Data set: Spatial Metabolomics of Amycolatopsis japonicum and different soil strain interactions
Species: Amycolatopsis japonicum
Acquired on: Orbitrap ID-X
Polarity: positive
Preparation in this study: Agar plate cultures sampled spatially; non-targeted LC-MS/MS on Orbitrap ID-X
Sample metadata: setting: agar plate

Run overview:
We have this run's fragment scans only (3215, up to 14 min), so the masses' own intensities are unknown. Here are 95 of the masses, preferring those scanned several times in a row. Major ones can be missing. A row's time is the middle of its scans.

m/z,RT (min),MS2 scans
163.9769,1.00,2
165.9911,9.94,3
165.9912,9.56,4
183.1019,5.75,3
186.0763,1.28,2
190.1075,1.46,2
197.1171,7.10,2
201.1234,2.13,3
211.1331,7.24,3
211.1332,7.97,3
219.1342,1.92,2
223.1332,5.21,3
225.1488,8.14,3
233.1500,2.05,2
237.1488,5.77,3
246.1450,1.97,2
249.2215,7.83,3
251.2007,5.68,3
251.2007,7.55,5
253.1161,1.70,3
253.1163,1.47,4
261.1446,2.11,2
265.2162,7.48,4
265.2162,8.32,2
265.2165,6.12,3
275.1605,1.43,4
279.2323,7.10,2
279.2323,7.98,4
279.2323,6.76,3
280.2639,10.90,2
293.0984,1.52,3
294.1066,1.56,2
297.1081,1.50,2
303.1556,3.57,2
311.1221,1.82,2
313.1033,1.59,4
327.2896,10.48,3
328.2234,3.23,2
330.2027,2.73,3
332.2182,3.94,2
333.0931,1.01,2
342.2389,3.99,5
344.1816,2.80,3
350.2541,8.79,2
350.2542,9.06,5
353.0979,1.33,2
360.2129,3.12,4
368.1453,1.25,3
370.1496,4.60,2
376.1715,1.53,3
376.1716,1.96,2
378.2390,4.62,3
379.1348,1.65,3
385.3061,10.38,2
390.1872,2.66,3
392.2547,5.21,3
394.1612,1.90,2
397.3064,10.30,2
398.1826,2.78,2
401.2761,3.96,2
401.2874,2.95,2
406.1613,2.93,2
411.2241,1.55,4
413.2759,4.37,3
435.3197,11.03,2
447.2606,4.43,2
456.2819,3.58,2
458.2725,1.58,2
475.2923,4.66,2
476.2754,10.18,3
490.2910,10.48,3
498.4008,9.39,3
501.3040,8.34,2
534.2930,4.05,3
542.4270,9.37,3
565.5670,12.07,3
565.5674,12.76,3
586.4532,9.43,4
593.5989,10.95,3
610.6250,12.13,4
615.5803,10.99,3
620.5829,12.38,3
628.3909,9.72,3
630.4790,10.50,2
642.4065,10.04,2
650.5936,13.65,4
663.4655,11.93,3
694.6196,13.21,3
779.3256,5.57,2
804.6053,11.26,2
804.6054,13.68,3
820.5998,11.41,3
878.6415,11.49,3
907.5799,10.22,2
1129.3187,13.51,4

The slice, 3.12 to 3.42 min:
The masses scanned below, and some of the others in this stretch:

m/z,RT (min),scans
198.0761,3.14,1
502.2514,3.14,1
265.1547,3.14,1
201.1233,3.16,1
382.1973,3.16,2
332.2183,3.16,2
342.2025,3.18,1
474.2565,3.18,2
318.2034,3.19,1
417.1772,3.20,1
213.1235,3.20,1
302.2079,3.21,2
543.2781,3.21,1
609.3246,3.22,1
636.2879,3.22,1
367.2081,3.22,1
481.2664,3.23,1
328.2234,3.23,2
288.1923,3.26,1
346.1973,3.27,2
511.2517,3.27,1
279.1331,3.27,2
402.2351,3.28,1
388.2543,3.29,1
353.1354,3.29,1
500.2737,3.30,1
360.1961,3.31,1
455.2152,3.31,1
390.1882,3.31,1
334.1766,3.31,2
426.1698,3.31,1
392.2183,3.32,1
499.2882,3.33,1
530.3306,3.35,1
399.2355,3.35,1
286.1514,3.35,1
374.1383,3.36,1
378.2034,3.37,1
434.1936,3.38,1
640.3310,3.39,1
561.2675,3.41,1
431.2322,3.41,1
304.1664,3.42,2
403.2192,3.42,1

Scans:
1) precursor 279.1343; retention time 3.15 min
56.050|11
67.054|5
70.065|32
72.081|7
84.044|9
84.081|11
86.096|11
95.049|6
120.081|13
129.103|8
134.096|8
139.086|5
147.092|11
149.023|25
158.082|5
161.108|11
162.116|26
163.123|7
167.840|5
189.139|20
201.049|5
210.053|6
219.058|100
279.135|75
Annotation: Tentative composition C14H19N2O4+. Another ion of the same compound would help confirm this. Confidence 0.66.
Fragment ions:
  56.050: C3H6N+
  67.054: C5H7+
  70.065: C4H8N+
  72.081: C4H10N+
  84.044: C4H6NO+ loss of C10H13NO3
  84.081: C5H10N+ loss of C9H9NO4
  86.096: C5H12N+ loss of C9H7NO4
  95.049: C6H7O+ loss of C8H12N2O3
  120.081: C8H10N+ loss of C6H9NO4
  129.103: C6H13N2O+ loss of C8H6O3
  134.096: C9H12N+ loss of C5H7NO4
  139.086: C7H11N2O+ loss of C7H8O3
  147.092: C9H11N2+ loss of C5H8O4
  149.023: C8H5O3+ loss of C6H14N2O
  158.082: C7H12NO3+ loss of C7H7NO
  161.108: C10H13N2+ loss of C4H6O4
  162.116: C10H14N2+•
  163.123: C10H15N2+ loss of C4H4O4
  189.139: C12H17N2+ loss of C2H2O4
  279.135: C14H19N2O4+ precursor

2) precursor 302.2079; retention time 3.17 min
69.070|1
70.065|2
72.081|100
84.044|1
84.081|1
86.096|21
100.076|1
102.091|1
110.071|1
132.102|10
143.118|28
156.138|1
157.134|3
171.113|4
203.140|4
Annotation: C14H28N3O4+; most likely C14H27N3O4 as [M+H]+. No structure assigned. Confidence 0.97.
Candidates for C14H27N3O4 [M+H]+, with the chance of each:
  Ala-Val-Ile, CCC(C)C(NC(=O)C(NC(=O)C(C)N)C(C)C)C(=O)O: 17%
  Ala-Val-Leu, CC(C)CC(NC(=O)C(NC(=O)C(C)N)C(C)C)C(=O)O: 12%
  something else: 71%
Fragment ions:
  72.081: C4H10N+
  86.096: C5H12N+
  132.102: C6H14NO2+ loss of C8H14N2O2
  143.118: C7H15N2O+ loss of C7H13NO3
  171.113: C8H15N2O2+ loss of C6H13NO2
  203.140: C9H19N2O3+ loss of C5H9NO

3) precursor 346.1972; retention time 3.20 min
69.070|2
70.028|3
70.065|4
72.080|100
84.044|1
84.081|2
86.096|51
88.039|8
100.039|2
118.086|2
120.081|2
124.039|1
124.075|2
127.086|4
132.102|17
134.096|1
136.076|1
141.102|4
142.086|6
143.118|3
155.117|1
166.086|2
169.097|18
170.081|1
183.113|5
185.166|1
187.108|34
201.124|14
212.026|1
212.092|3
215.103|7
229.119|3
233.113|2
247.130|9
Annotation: C15H28N3O6+; most likely C15H27N3O6 as [M+H]+. No structure assigned. Confidence 0.99.
Candidates for C15H27N3O6 [M+H]+, with the chance of each:
  Val-Asp-Ile, CCC(C)C(NC(=O)C(CC(=O)O)NC(=O)C(N)C(C)C)C(=O)O: 9%
  Val-Asp-Leu, CC(C)CC(NC(=O)C(CC(=O)O)NC(=O)C(N)C(C)C)C(=O)O: 7%
  something else: 84%
Fragment ions:
  72.080: C4H10N+
  86.096: C5H12N+
  88.039: C3H6NO2+
  127.086: C6H11N2O+
  132.102: C6H14NO2+
  141.102: C7H13N2O+
  142.086: C7H12NO2+
  169.097: C8H13N2O2+ loss of C7H15NO4
  183.113: C9H15N2O2+ loss of C6H13NO4
  187.108: C8H15N2O3+ loss of C7H13NO3
  201.124: C9H17N2O3+ loss of C6H11NO3
  215.103: C9H15N2O4+ loss of C6H13NO2
  247.130: C10H19N2O5+ loss of C5H9NO

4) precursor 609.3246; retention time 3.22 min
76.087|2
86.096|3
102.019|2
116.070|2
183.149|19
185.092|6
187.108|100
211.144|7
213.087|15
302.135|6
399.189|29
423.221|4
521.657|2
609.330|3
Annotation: No annotation.

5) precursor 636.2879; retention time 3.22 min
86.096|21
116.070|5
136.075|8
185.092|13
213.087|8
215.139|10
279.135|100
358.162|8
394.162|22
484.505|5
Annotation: C29H42N5O11+; most likely C29H41N5O11 as [M+H]+. No structure assigned. Confidence 0.99.
Fragment ions:
  86.096: C5H12N+
  116.070: C5H10NO2+
  136.075: C8H10NO+
  185.092: C8H13N2O3+
  213.087: C9H13N2O4+
  215.139: C10H19N2O3+
  279.135: C14H19N2O4+

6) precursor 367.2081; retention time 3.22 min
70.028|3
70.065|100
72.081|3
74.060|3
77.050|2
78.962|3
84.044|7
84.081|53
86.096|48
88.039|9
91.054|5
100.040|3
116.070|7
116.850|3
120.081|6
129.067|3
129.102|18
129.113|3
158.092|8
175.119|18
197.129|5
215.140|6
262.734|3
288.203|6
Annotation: Small ions: 158.092 C6H12N3O2+, 129.102 C6H13N2O+, 120.081 C8H10N+, 116.070 C5H10NO2+, 91.054 C7H7+, 88.039 C3H6NO2+, 86.096 C5H12N+, 84.081 C5H10N+, 84.044 C4H6NO+, 70.065 C4H8N+. Possible markers: 86.096 (leucine or isoleucine immonium), 84.081 (lysine or pipecolate immonium), 70.065 (proline immonium). Ranked ion formulas (unconfirmed): C15H31N2O8+ 0.22.

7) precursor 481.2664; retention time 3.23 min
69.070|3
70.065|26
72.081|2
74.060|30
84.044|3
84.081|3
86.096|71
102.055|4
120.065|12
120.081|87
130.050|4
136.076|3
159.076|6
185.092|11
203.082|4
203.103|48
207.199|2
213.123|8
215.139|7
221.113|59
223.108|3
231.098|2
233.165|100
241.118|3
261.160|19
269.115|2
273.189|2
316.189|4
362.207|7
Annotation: C23H37N4O7+; most likely C23H36N4O7 as [M+H]+. No structure assigned. Confidence 1.00.
Candidates for C23H36N4O7 [M+H]+, with the chance of each:
  CCC(C)C(NC(=O)C(N)Cc1ccccc1)C(=O)NC(C(=O)NC(C(=O)O)C(C)O)C(C)O (in silico): 13%
  something else: 87%
Fragment ions:
  70.065: C4H8N+
  74.060: C3H8NO+
  86.096: C5H12N+
  120.065: C4H10NO3+
  120.081: C8H10N+
  130.050: C5H8NO3+
  159.076: C6H11N2O3+
  185.092: C8H13N2O3+
  203.082: C11H11N2O2+
  203.103: C8H15N2O4+
  213.123: C10H17N2O3+
  215.139: C10H19N2O3+
  221.113: C8H17N2O5+
  233.165: C14H21N2O+
  261.160: C15H21N2O2+
  362.207: C19H28N3O4+ loss of C4H9NO3

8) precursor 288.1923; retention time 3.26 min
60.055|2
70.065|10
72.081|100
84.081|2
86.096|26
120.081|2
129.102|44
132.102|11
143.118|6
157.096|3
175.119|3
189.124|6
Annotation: C13H26N3O4+; most likely C13H25N3O4 as [M+H]+. No structure assigned. Confidence 0.98.
Candidates for C13H25N3O4 [M+H]+, with the chance of each:
  Val-Gly-Ile, CCC(C)C(NC(=O)CNC(=O)C(N)C(C)C)C(=O)O: 36%
  Val-Gly-Leu, CC(C)CC(NC(=O)CNC(=O)C(N)C(C)C)C(=O)O: 9%
  something else: 55%
Fragment ions:
  70.065: C4H8N+
  72.081: C4H10N+
  86.096: C5H12N+
  129.102: C6H13N2O+ loss of C7H13NO3
  132.102: C6H14NO2+ loss of C7H12N2O2
  143.118: C7H15N2O+ loss of C6H11NO3
  189.124: C8H17N2O3+ loss of C5H9NO

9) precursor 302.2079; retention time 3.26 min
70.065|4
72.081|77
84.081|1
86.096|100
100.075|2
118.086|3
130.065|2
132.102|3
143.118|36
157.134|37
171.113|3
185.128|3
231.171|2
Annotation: C14H28N3O4+; most likely C14H27N3O4 as [M+H]+. No structure assigned. Confidence 0.96.
Candidates for C14H27N3O4 [M+H]+, with the chance of each:
  Ala-Val-Ile, CCC(C)C(NC(=O)C(NC(=O)C(C)N)C(C)C)C(=O)O: 17%
  Ala-Val-Leu, CC(C)CC(NC(=O)C(NC(=O)C(C)N)C(C)C)C(=O)O: 12%
  something else: 71%
Fragment ions:
  70.065: C4H8N+
  72.081: C4H10N+
  86.096: C5H12N+
  143.118: C7H15N2O+ loss of C7H13NO3
  157.134: C8H17N2O+ loss of C6H11NO3

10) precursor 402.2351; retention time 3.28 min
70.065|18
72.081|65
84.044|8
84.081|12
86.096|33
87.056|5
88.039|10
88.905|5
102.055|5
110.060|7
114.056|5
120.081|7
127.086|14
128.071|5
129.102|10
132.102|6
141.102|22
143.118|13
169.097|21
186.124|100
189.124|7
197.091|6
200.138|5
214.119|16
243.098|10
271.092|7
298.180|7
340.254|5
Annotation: C17H32N5O6+; most likely C17H31N5O6 as [M+H]+. No structure assigned. Confidence 0.96.
Fragment ions:
  70.065: C4H8N+
  72.081: C4H10N+
  84.044: C4H6NO+
  84.081: C5H10N+
  86.096: C5H12N+
  87.056: C3H7N2O+
  88.039: C3H6NO2+
  102.055: C4H8NO2+
  110.060: C6H8NO+
  114.056: C5H8NO2+
  120.081: C8H10N+
  127.086: C6H11N2O+
  128.071: C6H10NO2+
  129.102: C6H13N2O+
  132.102: C6H14NO2+
  141.102: C7H13N2O+
  143.118: C7H15N2O+
  169.097: C8H13N2O2+
  186.124: C8H16N3O2+
  214.119: C9H16N3O3+ loss of C8H16N2O3
  243.098: C10H15N2O5+ loss of C7H17N3O
  271.092: C11H15N2O6+ loss of C6H17N3

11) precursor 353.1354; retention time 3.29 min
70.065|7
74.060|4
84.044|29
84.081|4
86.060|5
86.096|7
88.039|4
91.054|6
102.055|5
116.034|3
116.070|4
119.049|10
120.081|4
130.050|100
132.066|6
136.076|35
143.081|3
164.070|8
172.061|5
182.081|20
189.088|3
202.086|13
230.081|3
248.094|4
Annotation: C16H21N2O7+; most likely C16H20N2O7 as [M+H]+. No structure assigned. Confidence 0.96.
Candidates for C16H20N2O7 [M+H]+, with the chance of each:
  CC(=O)NC(CCC(=O)NC(Cc1ccc(O)cc1)C(=O)O)C(=O)O (in silico): 21%
  something else: 79%
Fragment ions:
  70.065: C4H8N+
  84.044: C4H6NO+
  86.060: C4H8NO+
  86.096: C5H12N+
  88.039: C3H6NO2+
  91.054: C7H7+
  102.055: C4H8NO2+
  119.049: C8H7O+
  120.081: C8H10N+
  130.050: C5H8NO3+
  132.066: C5H10NO3+
  136.076: C8H10NO+
  164.070: C9H10NO2+ loss of C7H11NO5
  172.061: C7H10NO4+ loss of C9H11NO3
  182.081: C9H12NO3+ loss of C7H9NO4
  202.086: C12H12NO2+ loss of C4H9NO5

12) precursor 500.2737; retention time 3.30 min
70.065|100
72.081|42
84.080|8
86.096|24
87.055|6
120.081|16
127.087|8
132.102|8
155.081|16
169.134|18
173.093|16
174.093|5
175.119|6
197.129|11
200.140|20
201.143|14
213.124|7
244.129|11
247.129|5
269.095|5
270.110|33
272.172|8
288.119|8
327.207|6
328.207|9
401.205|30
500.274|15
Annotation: Tentative composition C22H38N5O8+. This spectrum alone may not be enough to confirm it. Confidence 0.55.
Fragment ions:
  70.065: C4H8N+
  72.081: C4H10N+
  84.080: C5H10N+
  86.096: C5H12N+
  87.055: C3H7N2O+
  120.081: C8H10N+
  127.087: C6H11N2O+
  132.102: C6H14NO2+
  155.081: C7H11N2O2+
  169.134: C9H17N2O+
  173.093: C7H13N2O3+
  175.119: C6H15N4O2+
  197.129: C10H17N2O2+
  200.140: C9H18N3O2+
  213.124: C10H17N2O3+
  244.129: C10H18N3O4+
  247.129: C10H19N2O5+
  270.110: C13H18O6+•
  272.172: C11H22N5O3+
  288.119: C11H18N3O6+
  327.207: C20H27N2O2+
  328.207: C12H30N3O7+ loss of C10H8N2O
  500.274: C22H38N5O8+ precursor

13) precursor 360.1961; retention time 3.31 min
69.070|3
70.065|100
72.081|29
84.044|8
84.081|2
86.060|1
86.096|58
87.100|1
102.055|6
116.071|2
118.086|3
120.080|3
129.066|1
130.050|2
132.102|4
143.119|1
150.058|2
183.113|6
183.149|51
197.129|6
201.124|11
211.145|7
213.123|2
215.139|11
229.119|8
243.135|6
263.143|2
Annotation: C16H30N3O4S+; most likely C16H29N3O4S as [M+H]+. No structure assigned. Confidence 0.97.
Candidates for C16H29N3O4S [M+H]+, with the chance of each:
  Ile-Met-Pro, CCC(C)C(N)C(=O)NC(CCSC)C(=O)N1CCCC1C(=O)O: 10%
  something else: 90%
Fragment ions:
  70.065: C4H8N+
  72.081: C4H10N+
  84.044: C4H6NO+
  86.096: C5H12N+
  102.055: C4H8NO2+
  183.113: C9H15N2O2+ loss of C7H15NO2S
  183.149: C10H19N2O+ loss of C6H11NO3S
  197.129: C10H17N2O2+ loss of C6H13NO2S
  201.124: C9H17N2O3+ loss of C7H13NOS
  211.145: C11H19N2O2+ loss of C5H11NO2S
  215.139: C10H19N2O3+ loss of C6H11NOS
  243.135: C11H19N2O4+ loss of C5H11NS

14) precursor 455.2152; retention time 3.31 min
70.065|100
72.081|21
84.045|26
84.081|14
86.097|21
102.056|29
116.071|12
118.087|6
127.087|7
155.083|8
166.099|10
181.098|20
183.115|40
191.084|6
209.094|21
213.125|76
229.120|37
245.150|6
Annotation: The ion is C20H31N4O8+. Confidence 0.97.
Fragment ions:
  70.065: C4H8N+
  72.081: C4H10N+
  84.045: C4H6NO+
  84.081: C5H10N+
  86.097: C5H12N+
  102.056: C4H8NO2+
  116.071: C5H10NO2+
  118.087: C5H12NO2+
  127.087: C6H11N2O+
  166.099: C10H14O2+•
  213.125: C13H15N3+•
  229.120: C13H15N3O+•
  245.150: C11H21N2O4+

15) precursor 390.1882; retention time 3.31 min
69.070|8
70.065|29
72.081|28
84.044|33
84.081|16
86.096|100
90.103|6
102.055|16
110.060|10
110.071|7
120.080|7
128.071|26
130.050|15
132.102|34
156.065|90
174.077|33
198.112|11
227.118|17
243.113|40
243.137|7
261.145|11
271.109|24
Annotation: C16H28N3O8+; most likely C16H27N3O8 as [M+H]+. No structure assigned. This scan alone may not settle the call. Confidence 0.83.
Candidates for C16H27N3O8 [M+H]+, with the chance of each:
  CC(C)CC(NC(=O)CCC(N)C(=O)O)C(=O)NC(CCC(=O)O)C(=O)O: 19%
  CC(C)CC(NC(=O)CCC(NC(=O)CCC(N)C(=O)O)C(=O)O)C(=O)O (in silico): 13%
  something else: 68%
Fragment ions:
  69.070: C5H9+
  70.065: C4H8N+
  72.081: C4H10N+
  84.044: C4H6NO+
  84.081: C5H10N+
  86.096: C5H12N+
  90.103: C3H12N3+
  102.055: C4H8NO2+
  110.060: C6H8NO+
  110.071: C5H8N3+
  120.080: C8H10N+
  128.071: C6H10NO2+
  130.050: C5H8NO3+
  132.102: C6H14NO2+
  156.065: C7H10NO3+
  174.077: C7H12NO4+
  198.112: C10H16NO3+ loss of C6H12N2O5
  227.118: C14H15N2O+
  243.113: C14H15N2O2+
  261.145: C11H21N2O5+ loss of C5H7NO3
  271.109: C15H15N2O3+

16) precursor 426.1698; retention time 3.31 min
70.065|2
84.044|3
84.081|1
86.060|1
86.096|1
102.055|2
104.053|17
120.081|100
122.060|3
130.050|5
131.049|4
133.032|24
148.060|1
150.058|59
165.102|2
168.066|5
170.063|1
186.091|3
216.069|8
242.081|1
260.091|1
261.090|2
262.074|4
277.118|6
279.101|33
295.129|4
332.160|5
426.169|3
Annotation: C19H28N3O6S+; most likely C19H27N3O6S as [M+H]+. No structure assigned. Confidence 1.00.
Candidates for C19H27N3O6S [M+H]+, with the chance of each:
  CSCCC(NC(=O)CCC(NC(=O)C(N)Cc1ccccc1)C(=O)O)C(=O)O (in silico): 22%
  Phe-Glu-Met, CSCCC(NC(=O)C(CCC(=O)O)NC(=O)C(N)Cc1ccccc1)C(=O)O: 4%
  something else: 74%
Fragment ions:
  104.053: C4H10NS+
  120.081: C8H10N+
  130.050: C5H8NO3+
  131.049: C9H7O+
  133.032: C5H9O2S+
  150.058: C5H12NO2S+
  168.066: C8H10NO3+
  216.069: C9H14NO3S+
  262.074: C10H16NO5S+ loss of C9H12N2O
  277.118: C14H17N2O4+ loss of C5H11NO2S
  295.129: C14H19N2O5+ loss of C5H9NOS
  332.160: C17H22N3O4+ loss of C2H6O2S
  426.169: C19H28N3O6S+ precursor

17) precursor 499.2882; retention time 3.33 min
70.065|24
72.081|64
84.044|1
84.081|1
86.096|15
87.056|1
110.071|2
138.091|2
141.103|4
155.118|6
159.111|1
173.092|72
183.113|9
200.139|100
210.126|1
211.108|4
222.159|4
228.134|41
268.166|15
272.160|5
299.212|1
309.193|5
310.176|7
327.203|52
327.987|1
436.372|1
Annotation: C22H39N6O7+; most likely C22H38N6O7 as [M+H]+. No structure assigned. Confidence 0.99.
Fragment ions:
  70.065: C4H8N+
  72.081: C4H10N+
  86.096: C5H12N+
  155.118: C8H15N2O+
  173.092: C7H13N2O3+
  183.113: C9H15N2O2+
  200.139: C9H18N3O2+
  228.134: C10H18N3O3+
  268.166: C13H22N3O3+
  272.160: C12H22N3O4+
  309.193: C15H25N4O3+ loss of C7H14N2O4
  310.176: C15H24N3O4+ loss of C7H15N3O3
  327.203: C15H27N4O4+ loss of C7H12N2O3

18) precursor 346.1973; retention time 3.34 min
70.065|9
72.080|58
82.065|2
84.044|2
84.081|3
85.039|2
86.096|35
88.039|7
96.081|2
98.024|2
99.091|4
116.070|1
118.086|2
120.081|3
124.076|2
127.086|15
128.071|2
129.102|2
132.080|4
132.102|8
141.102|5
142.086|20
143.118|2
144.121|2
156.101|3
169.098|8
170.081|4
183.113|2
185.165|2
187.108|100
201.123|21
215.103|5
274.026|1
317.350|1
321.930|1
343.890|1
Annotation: C15H28N3O6+; most likely C15H27N3O6 as [M+H]+. No structure assigned. Confidence 0.97.
Candidates for C15H27N3O6 [M+H]+, with the chance of each:
  Val-Asp-Ile, CCC(C)C(NC(=O)C(CC(=O)O)NC(=O)C(N)C(C)C)C(=O)O: 9%
  Val-Asp-Leu, CC(C)CC(NC(=O)C(CC(=O)O)NC(=O)C(N)C(C)C)C(=O)O: 7%
  something else: 84%
Fragment ions:
  70.065: C4H8N+
  72.080: C4H10N+
  86.096: C5H12N+
  88.039: C3H6NO2+
  127.086: C6H11N2O+
  132.080: C9H10N+
  132.102: C6H14NO2+
  141.102: C7H13N2O+
  142.086: C7H12NO2+
  169.098: C8H13N2O2+ loss of C7H15NO4
  187.108: C8H15N2O3+ loss of C7H13NO3
  201.123: C9H17N2O3+ loss of C6H11NO3
  215.103: C9H15N2O4+ loss of C6H13NO2

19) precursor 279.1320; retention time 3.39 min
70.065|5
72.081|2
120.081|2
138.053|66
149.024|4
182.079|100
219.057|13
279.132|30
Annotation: C12H20N2NaO4+; most likely C12H20N2O4 as [M+Na]+. No structure assigned. Confidence 0.99.
Candidates for C12H20N2O4 [M+Na]+, with the chance of each:
  CC(=O)NC(C(=O)N1CCCC1C(=O)O)C(C)C: 26%
  something else: 74%
Fragment ions:
  70.065: C4H8N+
  138.053: C5H9NNaO2+ loss of C7H11NO2
  182.079: C7H13NNaO3+ loss of C5H7NO
  279.132: C12H20N2NaO4+ precursor

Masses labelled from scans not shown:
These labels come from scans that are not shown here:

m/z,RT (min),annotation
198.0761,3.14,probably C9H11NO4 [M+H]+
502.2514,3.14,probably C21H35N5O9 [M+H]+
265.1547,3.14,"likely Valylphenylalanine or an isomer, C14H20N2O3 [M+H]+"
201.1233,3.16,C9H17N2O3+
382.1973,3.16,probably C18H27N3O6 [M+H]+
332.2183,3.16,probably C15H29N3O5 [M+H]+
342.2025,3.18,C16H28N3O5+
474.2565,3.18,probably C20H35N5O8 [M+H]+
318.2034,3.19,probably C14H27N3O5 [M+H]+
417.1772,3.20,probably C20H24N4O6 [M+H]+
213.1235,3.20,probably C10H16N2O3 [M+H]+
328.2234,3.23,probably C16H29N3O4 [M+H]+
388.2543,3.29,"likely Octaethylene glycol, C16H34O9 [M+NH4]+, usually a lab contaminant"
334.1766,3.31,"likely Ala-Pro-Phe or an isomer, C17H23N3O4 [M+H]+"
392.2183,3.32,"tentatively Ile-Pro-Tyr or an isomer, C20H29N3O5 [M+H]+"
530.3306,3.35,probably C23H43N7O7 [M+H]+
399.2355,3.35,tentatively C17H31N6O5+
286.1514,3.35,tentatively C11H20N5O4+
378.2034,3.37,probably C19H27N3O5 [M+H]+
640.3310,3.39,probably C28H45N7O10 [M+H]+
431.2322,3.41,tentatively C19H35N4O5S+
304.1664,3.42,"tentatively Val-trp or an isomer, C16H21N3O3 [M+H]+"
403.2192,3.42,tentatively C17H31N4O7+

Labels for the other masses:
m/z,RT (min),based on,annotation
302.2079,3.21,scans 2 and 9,probably C14H27N3O4 [M+H]+
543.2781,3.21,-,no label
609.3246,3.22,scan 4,no label
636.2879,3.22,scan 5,probably C29H41N5O11 [M+H]+
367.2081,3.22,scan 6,no label
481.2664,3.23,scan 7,probably C23H36N4O7 [M+H]+
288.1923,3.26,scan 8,probably C13H25N3O4 [M+H]+
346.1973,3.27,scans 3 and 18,probably C15H27N3O6 [M+H]+
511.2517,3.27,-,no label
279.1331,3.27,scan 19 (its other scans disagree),probably C12H20N2O4 [M+Na]+
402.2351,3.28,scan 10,probably C17H31N5O6 [M+H]+
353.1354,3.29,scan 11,probably C16H20N2O7 [M+H]+
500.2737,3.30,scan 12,tentatively C22H38N5O8+
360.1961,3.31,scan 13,probably C16H29N3O4S [M+H]+
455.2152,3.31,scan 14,C20H31N4O8+
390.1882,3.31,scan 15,probably C16H27N3O8 [M+H]+
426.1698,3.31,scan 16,probably C19H27N3O6S [M+H]+
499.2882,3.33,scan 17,probably C22H38N6O7 [M+H]+
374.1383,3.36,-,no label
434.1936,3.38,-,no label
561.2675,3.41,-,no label